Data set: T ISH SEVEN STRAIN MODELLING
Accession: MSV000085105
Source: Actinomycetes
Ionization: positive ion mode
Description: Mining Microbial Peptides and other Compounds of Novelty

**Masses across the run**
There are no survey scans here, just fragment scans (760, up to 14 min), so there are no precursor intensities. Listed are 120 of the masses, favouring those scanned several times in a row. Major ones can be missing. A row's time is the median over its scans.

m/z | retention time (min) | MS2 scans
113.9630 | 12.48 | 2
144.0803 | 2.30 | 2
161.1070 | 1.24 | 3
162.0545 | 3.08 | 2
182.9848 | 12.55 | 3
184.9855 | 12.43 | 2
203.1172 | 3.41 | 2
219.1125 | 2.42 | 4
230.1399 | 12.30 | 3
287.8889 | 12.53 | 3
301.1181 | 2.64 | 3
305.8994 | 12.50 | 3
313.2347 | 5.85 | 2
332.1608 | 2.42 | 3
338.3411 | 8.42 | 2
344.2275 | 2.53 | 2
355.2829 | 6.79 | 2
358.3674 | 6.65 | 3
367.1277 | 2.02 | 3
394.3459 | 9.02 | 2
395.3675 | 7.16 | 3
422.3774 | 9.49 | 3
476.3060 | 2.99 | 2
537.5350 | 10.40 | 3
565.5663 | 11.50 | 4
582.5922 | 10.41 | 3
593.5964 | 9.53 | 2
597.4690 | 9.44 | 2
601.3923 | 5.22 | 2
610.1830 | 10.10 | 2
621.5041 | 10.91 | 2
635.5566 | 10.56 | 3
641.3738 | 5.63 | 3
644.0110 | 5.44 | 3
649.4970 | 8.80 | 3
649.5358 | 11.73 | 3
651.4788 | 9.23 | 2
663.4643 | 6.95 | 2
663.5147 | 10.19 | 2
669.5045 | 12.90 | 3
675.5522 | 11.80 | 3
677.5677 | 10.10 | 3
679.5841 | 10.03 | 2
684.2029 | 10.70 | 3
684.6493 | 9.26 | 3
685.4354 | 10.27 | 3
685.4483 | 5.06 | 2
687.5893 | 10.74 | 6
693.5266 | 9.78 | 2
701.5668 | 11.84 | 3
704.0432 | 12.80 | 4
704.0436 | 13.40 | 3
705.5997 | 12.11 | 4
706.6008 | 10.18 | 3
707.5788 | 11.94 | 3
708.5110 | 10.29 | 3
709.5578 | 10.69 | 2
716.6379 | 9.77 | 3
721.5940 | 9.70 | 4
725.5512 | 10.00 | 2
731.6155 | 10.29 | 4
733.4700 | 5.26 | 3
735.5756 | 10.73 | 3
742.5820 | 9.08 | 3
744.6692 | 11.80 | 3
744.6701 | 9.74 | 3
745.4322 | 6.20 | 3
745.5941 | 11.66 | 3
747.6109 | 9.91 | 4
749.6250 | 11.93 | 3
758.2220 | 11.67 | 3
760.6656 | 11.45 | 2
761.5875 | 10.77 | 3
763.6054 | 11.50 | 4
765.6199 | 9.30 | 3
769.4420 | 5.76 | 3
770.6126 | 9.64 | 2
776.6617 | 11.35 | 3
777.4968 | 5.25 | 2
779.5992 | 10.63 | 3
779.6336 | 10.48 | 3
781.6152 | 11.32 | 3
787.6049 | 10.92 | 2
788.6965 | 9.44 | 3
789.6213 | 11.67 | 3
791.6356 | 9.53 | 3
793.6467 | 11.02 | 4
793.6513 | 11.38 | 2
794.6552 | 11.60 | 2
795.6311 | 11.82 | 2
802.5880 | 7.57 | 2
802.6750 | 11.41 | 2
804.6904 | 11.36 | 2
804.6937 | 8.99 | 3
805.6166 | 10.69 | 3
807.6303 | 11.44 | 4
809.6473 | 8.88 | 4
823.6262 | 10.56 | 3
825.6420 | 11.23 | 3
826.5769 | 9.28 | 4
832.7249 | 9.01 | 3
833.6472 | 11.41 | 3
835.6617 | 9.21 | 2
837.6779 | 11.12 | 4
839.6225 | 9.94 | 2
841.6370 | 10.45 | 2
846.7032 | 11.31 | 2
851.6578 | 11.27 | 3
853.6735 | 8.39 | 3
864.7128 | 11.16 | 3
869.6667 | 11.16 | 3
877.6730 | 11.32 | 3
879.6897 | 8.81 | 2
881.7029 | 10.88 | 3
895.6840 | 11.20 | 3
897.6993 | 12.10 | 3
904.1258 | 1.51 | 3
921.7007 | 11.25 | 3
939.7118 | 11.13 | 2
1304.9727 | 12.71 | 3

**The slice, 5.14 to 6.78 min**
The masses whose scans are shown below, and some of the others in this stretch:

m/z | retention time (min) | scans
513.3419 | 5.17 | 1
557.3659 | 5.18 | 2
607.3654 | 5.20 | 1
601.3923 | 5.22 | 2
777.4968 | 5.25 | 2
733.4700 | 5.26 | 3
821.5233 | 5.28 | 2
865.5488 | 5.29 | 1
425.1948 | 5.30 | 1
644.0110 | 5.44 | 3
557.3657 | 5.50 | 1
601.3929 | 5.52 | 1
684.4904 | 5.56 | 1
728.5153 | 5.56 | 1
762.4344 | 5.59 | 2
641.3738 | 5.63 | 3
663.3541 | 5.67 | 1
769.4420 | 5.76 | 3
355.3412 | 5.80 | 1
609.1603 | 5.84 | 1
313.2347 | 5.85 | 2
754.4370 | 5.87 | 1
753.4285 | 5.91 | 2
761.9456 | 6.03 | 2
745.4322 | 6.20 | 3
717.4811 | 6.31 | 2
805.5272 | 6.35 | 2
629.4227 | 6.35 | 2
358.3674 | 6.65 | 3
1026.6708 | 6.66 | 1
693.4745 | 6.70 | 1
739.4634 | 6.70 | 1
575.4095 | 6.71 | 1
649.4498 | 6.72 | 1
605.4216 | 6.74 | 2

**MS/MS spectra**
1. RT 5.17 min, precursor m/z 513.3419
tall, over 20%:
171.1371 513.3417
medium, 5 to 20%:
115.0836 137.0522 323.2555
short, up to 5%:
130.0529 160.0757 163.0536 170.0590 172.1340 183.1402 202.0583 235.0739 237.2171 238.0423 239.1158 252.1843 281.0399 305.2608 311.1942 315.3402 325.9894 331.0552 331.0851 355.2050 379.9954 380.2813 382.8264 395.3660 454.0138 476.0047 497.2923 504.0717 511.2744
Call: Best ion formula, uncertain: C28H49O8+.
Peaks:
- 163.0536 C13H7+
- 171.1371 C10H19O2+
- 235.0739 C16H11O2+
- 323.2555 C20H35O3+
- 513.3417 C28H49O8+ (precursor)

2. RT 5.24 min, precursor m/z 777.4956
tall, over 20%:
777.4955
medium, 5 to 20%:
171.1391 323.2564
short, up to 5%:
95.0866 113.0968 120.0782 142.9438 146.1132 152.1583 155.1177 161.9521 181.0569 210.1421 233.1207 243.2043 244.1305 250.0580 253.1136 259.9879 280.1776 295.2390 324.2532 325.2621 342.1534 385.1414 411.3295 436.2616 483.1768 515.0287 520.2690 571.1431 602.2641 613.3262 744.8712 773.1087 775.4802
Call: Fragments with one fitting formula: 113.0968 C7H13O+, 95.0866 C7H11+.

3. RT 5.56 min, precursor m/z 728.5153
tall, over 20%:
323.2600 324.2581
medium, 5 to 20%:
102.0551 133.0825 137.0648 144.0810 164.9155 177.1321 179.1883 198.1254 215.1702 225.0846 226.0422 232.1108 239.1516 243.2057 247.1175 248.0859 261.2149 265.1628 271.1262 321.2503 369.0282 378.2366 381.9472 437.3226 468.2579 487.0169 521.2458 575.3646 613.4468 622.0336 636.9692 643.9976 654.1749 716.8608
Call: Fragments with one fitting formula: 144.0810 C10H10N+, 102.0551 C4H8NO2+.

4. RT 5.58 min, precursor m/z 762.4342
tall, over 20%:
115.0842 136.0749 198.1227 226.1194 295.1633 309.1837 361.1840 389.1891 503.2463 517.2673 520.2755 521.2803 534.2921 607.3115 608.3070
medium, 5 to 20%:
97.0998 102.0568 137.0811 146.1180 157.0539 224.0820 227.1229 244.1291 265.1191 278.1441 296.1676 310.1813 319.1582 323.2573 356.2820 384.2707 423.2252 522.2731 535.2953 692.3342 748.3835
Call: Fragments with one fitting formula: 146.1180 C7H16NO2+, 97.0998 C7H13+.

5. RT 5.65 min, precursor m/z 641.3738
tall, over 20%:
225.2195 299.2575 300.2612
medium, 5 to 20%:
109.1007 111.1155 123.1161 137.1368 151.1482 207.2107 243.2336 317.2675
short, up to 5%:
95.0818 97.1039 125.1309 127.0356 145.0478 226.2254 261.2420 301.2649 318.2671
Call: Best ion formula, uncertain: C30H57O14+.
Peaks:
- 109.1007 C8H13+
- 111.1155 C8H15+
- 123.1161 C9H15+
- 151.1482 C11H19+
- 207.2107 C15H27+
- 225.2195 C15H29O+
- 299.2575 C18H35O3+
- 317.2675 C18H37O4+

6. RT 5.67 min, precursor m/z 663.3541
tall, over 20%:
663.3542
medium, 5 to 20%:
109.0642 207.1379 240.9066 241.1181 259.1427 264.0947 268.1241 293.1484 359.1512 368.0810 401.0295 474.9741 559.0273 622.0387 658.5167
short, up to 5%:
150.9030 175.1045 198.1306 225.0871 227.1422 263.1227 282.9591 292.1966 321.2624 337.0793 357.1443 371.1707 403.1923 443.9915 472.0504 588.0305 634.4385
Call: The ion is C30H56NaO14+. This ion alone may not settle the call.

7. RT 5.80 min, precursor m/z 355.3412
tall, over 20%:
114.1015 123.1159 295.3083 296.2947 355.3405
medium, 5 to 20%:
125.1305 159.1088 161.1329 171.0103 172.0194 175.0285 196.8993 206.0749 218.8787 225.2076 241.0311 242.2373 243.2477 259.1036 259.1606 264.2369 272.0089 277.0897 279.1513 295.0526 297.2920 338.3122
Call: Best ion formula, uncertain: C20H43N4O+.
Peaks:
- 114.1015 C5H12N3+
- 123.1159 C9H15+
- 161.1329 C12H17+
- 225.2076 C12H25N4+
- 295.3083 C19H39N2+ loss of CH4N2O
- 296.2947 C19H38NO+ loss of CH5N3
- 355.3405 C20H43N4O+ (precursor)

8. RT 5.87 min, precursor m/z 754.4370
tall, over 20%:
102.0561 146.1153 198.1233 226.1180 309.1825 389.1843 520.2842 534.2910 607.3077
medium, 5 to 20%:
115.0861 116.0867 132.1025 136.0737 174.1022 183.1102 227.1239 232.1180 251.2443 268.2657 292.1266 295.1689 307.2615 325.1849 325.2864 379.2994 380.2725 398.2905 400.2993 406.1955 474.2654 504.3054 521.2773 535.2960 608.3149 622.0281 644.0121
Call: Fragments with one fitting formula: 132.1025 C6H14NO2+, 115.0861 C5H11N2O+.

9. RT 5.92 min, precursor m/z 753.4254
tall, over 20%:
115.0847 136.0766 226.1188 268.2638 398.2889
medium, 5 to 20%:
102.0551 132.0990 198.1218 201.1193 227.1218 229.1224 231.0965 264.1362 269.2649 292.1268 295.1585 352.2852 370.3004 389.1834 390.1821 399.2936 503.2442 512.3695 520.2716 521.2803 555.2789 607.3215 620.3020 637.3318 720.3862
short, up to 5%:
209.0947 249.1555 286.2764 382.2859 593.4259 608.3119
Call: Fragments with one fitting formula: 136.0766 C8H10NO+, 102.0551 C4H8NO2+. Possible markers: 136.0766 (tyrosine immonium).

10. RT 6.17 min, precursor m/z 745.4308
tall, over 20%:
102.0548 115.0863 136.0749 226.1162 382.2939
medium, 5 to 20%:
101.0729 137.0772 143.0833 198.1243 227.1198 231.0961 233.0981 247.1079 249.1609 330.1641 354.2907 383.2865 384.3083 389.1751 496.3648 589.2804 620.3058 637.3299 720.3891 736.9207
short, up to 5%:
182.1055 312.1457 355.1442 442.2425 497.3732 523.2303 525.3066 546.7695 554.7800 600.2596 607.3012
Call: Fragments with one fitting formula: 115.0863 C5H11N2O+, 102.0548 C4H8NO2+.

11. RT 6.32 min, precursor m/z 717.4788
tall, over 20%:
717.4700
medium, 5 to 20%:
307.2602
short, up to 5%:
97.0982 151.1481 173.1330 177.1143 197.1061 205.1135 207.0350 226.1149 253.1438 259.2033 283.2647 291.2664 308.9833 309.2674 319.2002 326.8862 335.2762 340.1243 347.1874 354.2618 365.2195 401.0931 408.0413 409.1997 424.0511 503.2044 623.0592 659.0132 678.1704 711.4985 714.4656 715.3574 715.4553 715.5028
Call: Fragments with one fitting formula: 173.1330 C13H17+, 151.1481 C11H19+.

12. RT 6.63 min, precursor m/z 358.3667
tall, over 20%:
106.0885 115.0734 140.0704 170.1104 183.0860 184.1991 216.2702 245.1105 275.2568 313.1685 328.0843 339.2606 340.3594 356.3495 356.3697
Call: Best ion formula, uncertain: C22H48NO2+. This scan alone may not settle the call.

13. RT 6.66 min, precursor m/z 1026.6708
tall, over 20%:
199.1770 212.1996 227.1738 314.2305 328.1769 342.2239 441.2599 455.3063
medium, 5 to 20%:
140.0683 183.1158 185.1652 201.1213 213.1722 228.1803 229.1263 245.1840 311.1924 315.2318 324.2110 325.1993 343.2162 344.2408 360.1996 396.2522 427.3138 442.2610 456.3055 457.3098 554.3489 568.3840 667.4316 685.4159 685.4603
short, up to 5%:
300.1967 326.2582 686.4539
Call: [M+H]+ of C51H91N7O14; a weak lead is CC(C)CCCCCCCC(O)CC(=O)NC(CCC(=O)O)C(=O)NC(CC(C)C)C(=O)NC(CC(C)C)C(=O)NC(C(=O)NC(CC(=O)O)C(=O)NC(CC(C)C)C(=O)NC(CC(C)C)C(=O)O)C(C)C or something close to it. Class: Carboxylic acids and derivatives. This scan alone may not settle the call.
Chance of each structure for C51H91N7O14 [M+H]+:
- CC(C)CCCCCCCC(O)CC(=O)NC(CCC(=O)O)C(=O)NC(CC(C)C)C(=O)NC(CC(C)C)C(=O)NC(C(=O)NC(CC(=O)O)C(=O)NC(CC(C)C)C(=O)NC(CC(C)C)C(=O)O)C(C)C 28%
- other 72%
Peaks:
- 183.1158 C14H15+
- 185.1652 C10H21N2O+
- 212.1996 C13H26NO+
- 227.1738 C12H23N2O2+
- 228.1803 C10H22N5O+
- 311.1924 C11H27N4O6+
- 326.2582 C21H32N3+

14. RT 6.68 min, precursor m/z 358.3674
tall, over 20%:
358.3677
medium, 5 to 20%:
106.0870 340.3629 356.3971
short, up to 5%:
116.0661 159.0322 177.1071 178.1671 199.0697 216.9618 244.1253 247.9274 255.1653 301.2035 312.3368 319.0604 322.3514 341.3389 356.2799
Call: Best ion formula, uncertain: C22H48NO2+. This scan alone may not settle the call.

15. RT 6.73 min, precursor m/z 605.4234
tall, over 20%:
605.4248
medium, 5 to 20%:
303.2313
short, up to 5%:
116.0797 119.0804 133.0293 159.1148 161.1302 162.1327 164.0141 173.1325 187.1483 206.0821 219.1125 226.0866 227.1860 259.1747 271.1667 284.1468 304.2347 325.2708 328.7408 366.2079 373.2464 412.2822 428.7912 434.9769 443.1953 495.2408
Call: Fragments with one fitting formula: 173.1325 C13H17+, 119.0804 C4H11N2O2+.

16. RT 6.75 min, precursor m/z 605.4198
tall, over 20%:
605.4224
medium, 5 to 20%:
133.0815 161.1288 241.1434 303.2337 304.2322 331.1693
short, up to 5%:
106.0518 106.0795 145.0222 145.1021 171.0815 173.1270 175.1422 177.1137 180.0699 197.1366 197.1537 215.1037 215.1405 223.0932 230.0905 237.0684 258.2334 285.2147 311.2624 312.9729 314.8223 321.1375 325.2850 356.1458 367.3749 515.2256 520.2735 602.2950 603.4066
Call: Fragments with one fitting formula: 145.1021 C11H13+.

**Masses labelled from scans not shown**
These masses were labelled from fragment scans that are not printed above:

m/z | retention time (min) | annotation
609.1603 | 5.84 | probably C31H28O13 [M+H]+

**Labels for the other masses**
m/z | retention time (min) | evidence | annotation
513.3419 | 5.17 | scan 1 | tentatively C28H49O8+
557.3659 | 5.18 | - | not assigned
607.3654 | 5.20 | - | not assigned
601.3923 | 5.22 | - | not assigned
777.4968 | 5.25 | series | probably a PEG-type polymer or detergent, one of a series 44.026 Da apart in neutral mass
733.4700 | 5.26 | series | probably a PEG-type polymer or detergent, one of a series 44.026 Da apart in neutral mass
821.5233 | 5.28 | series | probably a PEG-type polymer or detergent, one of a series 44.026 Da apart in neutral mass
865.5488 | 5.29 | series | probably a PEG-type polymer or detergent, one of a series 44.026 Da apart in neutral mass
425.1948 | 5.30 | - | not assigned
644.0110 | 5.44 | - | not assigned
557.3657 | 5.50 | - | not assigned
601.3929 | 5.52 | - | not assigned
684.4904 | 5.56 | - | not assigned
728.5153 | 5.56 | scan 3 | not assigned
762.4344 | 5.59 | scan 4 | not assigned
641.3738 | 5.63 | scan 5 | tentatively C30H57O14+
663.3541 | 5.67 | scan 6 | probably C30H56NaO14+
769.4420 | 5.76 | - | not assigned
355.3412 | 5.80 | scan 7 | tentatively C20H43N4O+
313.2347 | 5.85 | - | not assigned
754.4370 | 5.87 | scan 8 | not assigned
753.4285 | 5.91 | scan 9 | not assigned
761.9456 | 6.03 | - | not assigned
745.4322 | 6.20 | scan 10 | not assigned
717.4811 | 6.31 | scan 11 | not assigned
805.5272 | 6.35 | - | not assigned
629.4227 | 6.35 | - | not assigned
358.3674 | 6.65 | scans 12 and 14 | tentatively C22H48NO2+
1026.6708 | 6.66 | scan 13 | tentatively CC(C)CCCCCCCC(O)CC(=O)NC(CCC(=O)O)C(=O)NC(CC(C)C)C(=O)NC(CC(C)C)C(=O)NC(C(=O)NC(CC(=O)O)C(=O)NC(CC(C)C)C(=O)NC(CC(C)C)C(=O)O)C(C)C or an isomer, C51H91N7O14 [M+H]+
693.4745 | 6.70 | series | probably a PEG-type polymer or detergent, one of a series 44.026 Da apart in neutral mass
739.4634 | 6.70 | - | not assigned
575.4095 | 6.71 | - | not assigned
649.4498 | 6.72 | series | probably a PEG-type polymer or detergent, one of a series 44.026 Da apart in neutral mass
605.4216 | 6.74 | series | probably a PEG-type polymer or detergent, one of a series 44.026 Da apart in neutral mass